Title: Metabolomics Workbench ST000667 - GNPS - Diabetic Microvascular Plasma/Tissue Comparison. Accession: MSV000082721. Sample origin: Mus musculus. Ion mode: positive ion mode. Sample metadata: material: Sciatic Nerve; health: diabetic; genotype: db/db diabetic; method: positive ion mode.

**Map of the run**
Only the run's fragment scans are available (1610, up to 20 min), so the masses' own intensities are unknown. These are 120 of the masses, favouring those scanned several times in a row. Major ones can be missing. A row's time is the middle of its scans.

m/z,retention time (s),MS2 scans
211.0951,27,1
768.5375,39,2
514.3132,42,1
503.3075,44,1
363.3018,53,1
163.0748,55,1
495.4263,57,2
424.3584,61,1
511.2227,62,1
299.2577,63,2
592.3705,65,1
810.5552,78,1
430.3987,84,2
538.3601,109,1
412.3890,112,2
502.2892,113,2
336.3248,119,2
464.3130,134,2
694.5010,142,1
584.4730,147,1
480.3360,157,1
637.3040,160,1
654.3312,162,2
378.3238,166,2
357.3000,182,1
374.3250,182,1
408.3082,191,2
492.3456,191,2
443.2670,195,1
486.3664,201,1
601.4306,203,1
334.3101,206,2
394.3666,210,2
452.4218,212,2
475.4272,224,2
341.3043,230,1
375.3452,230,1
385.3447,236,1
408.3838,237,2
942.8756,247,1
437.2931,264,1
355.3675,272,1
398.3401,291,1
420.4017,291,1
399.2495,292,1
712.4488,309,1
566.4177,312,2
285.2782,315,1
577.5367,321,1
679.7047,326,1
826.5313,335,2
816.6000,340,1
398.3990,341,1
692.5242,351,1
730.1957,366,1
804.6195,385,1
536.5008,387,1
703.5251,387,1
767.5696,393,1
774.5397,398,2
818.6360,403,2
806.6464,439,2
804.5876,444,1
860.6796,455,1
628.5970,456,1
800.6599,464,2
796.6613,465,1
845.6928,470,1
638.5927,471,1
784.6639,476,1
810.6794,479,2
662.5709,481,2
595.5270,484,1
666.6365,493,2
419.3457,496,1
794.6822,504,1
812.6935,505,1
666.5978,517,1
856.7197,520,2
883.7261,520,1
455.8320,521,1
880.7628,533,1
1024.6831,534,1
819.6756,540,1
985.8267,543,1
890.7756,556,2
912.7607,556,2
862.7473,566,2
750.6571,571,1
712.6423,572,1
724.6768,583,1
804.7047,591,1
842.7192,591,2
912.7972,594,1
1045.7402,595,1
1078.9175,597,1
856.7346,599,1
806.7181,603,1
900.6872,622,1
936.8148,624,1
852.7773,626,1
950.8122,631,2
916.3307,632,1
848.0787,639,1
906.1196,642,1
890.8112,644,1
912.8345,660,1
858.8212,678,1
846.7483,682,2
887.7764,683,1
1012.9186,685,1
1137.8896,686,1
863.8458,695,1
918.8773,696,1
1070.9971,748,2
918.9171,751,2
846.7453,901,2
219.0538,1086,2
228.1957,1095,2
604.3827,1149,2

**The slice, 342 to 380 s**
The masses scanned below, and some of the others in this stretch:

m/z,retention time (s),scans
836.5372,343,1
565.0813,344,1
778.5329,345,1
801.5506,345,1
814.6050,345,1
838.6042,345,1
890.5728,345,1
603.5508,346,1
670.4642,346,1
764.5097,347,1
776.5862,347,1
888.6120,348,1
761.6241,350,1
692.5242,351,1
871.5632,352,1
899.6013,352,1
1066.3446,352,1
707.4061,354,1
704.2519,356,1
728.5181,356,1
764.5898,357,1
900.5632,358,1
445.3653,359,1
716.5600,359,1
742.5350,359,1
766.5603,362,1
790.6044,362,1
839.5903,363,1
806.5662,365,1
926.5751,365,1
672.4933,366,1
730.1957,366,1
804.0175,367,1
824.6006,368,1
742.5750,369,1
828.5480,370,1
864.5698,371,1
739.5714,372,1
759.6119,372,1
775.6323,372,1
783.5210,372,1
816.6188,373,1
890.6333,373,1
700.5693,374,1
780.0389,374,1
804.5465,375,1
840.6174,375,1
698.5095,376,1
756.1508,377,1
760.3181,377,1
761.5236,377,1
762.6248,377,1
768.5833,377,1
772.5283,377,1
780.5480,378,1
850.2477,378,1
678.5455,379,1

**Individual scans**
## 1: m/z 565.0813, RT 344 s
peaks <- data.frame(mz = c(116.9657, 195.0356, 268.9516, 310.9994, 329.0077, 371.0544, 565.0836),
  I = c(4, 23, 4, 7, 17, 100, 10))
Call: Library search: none. Candidate ion formulas, none certain: C16H27N2O16P2+, score 0.25.

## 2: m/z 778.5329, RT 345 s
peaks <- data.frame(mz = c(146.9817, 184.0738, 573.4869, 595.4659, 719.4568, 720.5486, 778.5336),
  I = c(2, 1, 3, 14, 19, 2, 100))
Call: Tentative composition C42H78NNaO8P+.

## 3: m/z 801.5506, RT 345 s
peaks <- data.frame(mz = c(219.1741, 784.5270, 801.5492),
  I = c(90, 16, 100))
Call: Tentatively Irganox 3114, CC(C)(C)c1cc(Cn2c(=O)n(Cc3cc(C(C)(C)C)c(O)c(C(C)(C)C)c3)c(=O)n(Cc3cc(C(C)(C)C)c(O)c(C(C)(C)C)c3)c2=O)cc(C(C)(C)C)c1O (C48H69N3O6, [M+NH4]+). Confidence 0.65. Likely class: Benzene and substituted derivatives.
Candidates for C48H69N3O6 [M+NH4]+, with the chance of each: Irganox 3114, CC(C)(C)c1cc(Cn2c(=O)n(Cc3cc(C(C)(C)C)c(O)c(C(C)(C)C)c3)c(=O)n(Cc3cc(C(C)(C)C)c(O)c(C(C)(C)C)c3)c2=O)cc(C(C)(C)C)c1O 0.65 | something else 0.35
Assigned peaks: 219.1741 = C15H23O+ | 784.5270 = C48H70N3O6+ (NH3 lost) | 801.5492 = C48H73N4O6+ (precursor)

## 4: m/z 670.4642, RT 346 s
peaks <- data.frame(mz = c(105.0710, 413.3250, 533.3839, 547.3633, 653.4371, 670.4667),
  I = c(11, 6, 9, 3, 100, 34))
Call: Tentative composition C40H64NO7+.

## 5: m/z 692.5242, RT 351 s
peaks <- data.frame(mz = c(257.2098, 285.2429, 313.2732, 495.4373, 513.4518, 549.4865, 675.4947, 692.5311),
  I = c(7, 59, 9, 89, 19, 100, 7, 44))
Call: Tentative composition C37H75NO8P+. Confidence 0.65.
Assigned peaks: 257.2098 = C15H29O3+ | 285.2429 = C17H33O3+ | 313.2732 = C19H37O3+ | 513.4518 = C31H61O5+ (C6H14NO3P lost) | 549.4865 = C35H65O4+ | 675.4947 = C37H72O8P+ (NH3 lost) | 692.5311 = C37H75NO8P+ (precursor)

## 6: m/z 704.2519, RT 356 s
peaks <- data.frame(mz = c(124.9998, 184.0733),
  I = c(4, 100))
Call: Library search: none. Candidate ion formulas, none certain: C38H39N3NaO9+, score 0.09.

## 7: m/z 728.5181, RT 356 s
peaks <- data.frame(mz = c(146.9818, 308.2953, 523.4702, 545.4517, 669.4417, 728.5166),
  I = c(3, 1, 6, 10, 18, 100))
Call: Tentative composition C38H76NNaO8P+. Confidence 0.75.
Assigned peaks: 146.9818 = C2H5NaO4P+ | 728.5166 = C38H76NNaO8P+ (precursor)

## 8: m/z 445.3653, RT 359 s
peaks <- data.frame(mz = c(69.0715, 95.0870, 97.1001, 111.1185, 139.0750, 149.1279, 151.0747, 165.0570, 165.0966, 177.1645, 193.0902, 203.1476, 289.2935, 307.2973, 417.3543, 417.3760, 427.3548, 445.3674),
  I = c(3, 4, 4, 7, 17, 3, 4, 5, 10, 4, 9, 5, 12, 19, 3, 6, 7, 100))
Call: Ion formula C29H49O3+; adduct and structure open. A better scan would help confirm this.

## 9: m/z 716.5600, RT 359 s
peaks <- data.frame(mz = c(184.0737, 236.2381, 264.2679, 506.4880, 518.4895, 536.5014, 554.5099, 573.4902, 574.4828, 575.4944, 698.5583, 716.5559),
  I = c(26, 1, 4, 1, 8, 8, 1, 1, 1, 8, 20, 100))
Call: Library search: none. Formula: undetermined. Losses from the precursor: H2O to 698.5583, C6H12O6 to 536.5014.

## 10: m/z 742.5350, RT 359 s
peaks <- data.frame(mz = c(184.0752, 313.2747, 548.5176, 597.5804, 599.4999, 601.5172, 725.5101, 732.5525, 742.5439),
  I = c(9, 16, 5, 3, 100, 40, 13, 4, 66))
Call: Tentative composition C41H77NO8P+. Confidence 0.89.
Assigned peaks: 313.2747 = C19H37O3+ | 601.5172 = C39H69O4+ (C2H8NO4P lost) | 725.5101 = C41H74O8P+ (NH3 lost) | 742.5439 = C41H77NO8P+ (precursor)

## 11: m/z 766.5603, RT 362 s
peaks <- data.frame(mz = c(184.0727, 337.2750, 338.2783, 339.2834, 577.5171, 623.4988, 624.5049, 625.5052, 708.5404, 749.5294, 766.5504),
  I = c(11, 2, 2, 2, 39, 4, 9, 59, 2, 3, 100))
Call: [M+NH4]+ of PG 34:1, C40H77O10P (rule-based lipid annotation). Only the total of carbons and double bonds is known.
Assigned peaks: 577.5171 = C37H69O4+ | 625.5052 = C37H69O7+ | 749.5294 = C40H78O10P+ (NH3 lost)

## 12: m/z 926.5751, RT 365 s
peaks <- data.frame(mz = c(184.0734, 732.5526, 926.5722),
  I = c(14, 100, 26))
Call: Tentative composition C47H86NNaO13P+. Another ion of the same compound would help confirm this. Confidence 0.83.

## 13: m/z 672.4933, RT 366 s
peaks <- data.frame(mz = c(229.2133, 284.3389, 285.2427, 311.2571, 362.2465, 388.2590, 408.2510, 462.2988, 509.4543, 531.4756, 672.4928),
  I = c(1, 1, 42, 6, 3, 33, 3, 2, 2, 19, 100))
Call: Ion formula C37H71NO7P+; adduct and structure open. Confidence 0.98.
Assigned peaks: 285.2427 = C17H33O3+ | 311.2571 = C19H35O3+ | 408.2510 = C19H39NO6P+ | 509.4543 = C32H61O4+ (C5H10NO3P lost) | 531.4756 = C35H63O3+ (C2H8NO4P lost) | 672.4928 = C37H71NO7P+ (precursor)

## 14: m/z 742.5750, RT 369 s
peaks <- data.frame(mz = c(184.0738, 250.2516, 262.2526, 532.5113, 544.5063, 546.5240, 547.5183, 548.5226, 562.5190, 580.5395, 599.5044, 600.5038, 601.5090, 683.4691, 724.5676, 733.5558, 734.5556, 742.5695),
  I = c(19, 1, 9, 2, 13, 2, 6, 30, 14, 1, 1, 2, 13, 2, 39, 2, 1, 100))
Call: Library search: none. Formula: undetermined. Losses from the precursor: H2O to 724.5676, C6H12O6 to 562.5190.

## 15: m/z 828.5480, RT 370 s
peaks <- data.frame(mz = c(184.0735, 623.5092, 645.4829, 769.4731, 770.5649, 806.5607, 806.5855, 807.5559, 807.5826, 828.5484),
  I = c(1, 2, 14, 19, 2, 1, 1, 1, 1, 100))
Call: Ion formula C46H80NNaO8P+; adduct and structure open.

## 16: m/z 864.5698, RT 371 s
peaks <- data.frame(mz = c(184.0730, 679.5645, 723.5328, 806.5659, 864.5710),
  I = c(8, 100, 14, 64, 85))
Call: PS 42:6, C48H82NO10P, [M+H]+; phosphatidylserine by its class-specific fragments.
Assigned peaks: 723.5328 = C42H76O7P+ (C6H7NO3 lost) | 806.5659 = C46H81NO8P+ (C2H2O2 lost) | 864.5710 = C48H83NO10P+ (precursor)

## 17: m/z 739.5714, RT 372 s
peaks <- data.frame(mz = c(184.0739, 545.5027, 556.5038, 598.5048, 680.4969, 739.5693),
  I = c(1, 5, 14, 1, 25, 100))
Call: Ion C40H81N2NaO6P+, likely [M+Na]+ of C40H81N2O6P; structure open. Confidence 0.87.
Assigned peaks: 680.4969 = C37H72NNaO6P+ (C3H9N lost) | 739.5693 = C40H81N2NaO6P+ (precursor)

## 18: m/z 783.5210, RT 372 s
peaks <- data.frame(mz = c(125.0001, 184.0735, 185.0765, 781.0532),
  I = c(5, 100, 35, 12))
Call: Likely the lipid PC 34:6;O (C42H72NO9P, [M+NH4]+). Confidence 0.74.
Assigned peaks: 125.0001 = C2H6O4P+ | 184.0735 = C5H15NO4P+

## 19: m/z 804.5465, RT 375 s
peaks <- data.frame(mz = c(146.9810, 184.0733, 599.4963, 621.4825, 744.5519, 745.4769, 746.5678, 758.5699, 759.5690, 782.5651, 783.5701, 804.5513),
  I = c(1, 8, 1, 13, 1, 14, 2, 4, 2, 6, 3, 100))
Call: Ion formula C44H80NNaO8P+; adduct and structure open. Confidence 0.99.
Assigned peaks: 146.9810 = C2H5NaO4P+ | 745.4769 = C41H71NaO8P+ (C3H9N lost) | 804.5513 = C44H80NNaO8P+ (precursor)

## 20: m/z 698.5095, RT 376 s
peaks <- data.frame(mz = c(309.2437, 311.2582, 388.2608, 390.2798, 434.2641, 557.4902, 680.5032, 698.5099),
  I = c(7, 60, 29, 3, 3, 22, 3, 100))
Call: A weak lead: PE O-34:4, C39H72NO7P, [M+H]+. Confidence 0.51.
Assigned peaks: 309.2437 = C19H33O3+ | 311.2582 = C19H35O3+ | 388.2608 = C20H39NO4P+ | 390.2798 = C20H41NO4P+ | 680.5032 = C39H71NO6P+ (H2O lost) | 698.5099 = C39H73NO7P+ (precursor)

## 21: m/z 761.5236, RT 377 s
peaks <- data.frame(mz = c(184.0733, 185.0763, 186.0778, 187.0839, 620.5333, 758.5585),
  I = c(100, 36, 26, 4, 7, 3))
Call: Tentative composition C44H75NO7P+. What was isolated is the M+1 isotope of that ion. Confidence 0.72.

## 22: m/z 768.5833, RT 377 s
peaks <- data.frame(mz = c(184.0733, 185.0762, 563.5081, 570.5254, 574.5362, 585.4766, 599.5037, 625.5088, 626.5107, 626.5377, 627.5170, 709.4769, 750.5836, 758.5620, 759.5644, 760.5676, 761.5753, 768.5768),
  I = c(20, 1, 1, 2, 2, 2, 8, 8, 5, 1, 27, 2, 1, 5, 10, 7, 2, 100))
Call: Lipid: PC O-36:4 (C44H82NO7P, [M+H]+).
Assigned peaks: 184.0733 = C5H15NO4P+ | 570.5254 = C38H68NO2+ (C6H15O5P lost) | 599.5037 = C39H67O4+ | 626.5107 = C33H73NO7P+ (C11H10 lost)

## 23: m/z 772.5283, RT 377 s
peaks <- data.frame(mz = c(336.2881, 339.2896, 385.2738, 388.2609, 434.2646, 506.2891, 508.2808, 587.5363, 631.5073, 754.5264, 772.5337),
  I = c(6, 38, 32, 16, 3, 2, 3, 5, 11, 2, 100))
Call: Likely the lipid PE O-40:9 (C45H74NO7P, [M+H]+). Confidence 0.71.
Assigned peaks: 336.2881 = C21H38NO2+ | 339.2896 = C21H39O3+ | 388.2609 = C20H39NO4P+ | 434.2646 = C21H41NO6P+ | 508.2808 = C27H43NO6P+ | 772.5337 = C45H75NO7P+ (precursor)

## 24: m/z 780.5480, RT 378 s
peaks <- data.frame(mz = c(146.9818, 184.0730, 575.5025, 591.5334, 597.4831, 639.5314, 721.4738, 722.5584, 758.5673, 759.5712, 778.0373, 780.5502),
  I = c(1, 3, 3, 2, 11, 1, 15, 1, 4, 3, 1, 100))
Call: Tentative composition C42H80NNaO8P+. A better scan would help confirm this.

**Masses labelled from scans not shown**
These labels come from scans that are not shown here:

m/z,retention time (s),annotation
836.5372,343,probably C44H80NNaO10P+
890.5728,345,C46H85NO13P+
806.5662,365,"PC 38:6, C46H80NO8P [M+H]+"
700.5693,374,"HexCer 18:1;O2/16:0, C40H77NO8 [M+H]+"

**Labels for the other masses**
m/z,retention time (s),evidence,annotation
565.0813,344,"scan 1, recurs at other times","unknown (perhaps background, or a peak's tail)"
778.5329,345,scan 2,tentatively C42H78NNaO8P+
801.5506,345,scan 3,"tentatively Irganox 3114, C48H69N3O6 [M+NH4]+, usually a lab contaminant"
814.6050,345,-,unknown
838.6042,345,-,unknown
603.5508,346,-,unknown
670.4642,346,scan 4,tentatively C40H64NO7+
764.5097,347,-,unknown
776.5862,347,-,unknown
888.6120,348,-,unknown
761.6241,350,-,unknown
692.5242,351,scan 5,tentatively C37H75NO8P+
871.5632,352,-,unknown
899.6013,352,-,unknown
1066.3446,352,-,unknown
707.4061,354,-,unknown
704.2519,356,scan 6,unknown
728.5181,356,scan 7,tentatively C38H76NNaO8P+
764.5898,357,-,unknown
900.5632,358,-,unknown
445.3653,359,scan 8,probably C29H49O3+
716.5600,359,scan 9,unknown
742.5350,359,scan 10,tentatively C41H77NO8P+
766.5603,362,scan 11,"PG 34:1 or its isomer BMP, C40H77O10P [M+NH4]+"
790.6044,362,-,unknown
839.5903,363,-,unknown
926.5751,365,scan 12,tentatively C47H86NNaO13P+
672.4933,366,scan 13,C37H71NO7P+
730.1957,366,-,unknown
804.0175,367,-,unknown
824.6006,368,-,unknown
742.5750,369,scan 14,unknown
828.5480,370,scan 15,probably C46H80NNaO8P+
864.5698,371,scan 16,"PS 42:6, C48H82NO10P [M+H]+"
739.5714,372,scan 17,probably C40H81N2O6P [M+Na]+
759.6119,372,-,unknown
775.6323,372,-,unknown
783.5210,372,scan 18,"likely PC 34:6;O, C42H72NO9P [M+NH4]+"
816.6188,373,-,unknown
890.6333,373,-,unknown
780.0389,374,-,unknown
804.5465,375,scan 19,C44H80NNaO8P+
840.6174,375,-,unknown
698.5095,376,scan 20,"tentatively PE O-34:4, C39H72NO7P [M+H]+"
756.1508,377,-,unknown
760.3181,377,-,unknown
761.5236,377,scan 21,perhaps an isotope peak of C44H75NO7P+
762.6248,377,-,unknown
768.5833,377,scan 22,"PC O-36:4, C44H82NO7P [M+H]+"
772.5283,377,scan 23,"likely PE O-40:9, C45H74NO7P [M+H]+"
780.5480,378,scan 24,tentatively C42H80NNaO8P+
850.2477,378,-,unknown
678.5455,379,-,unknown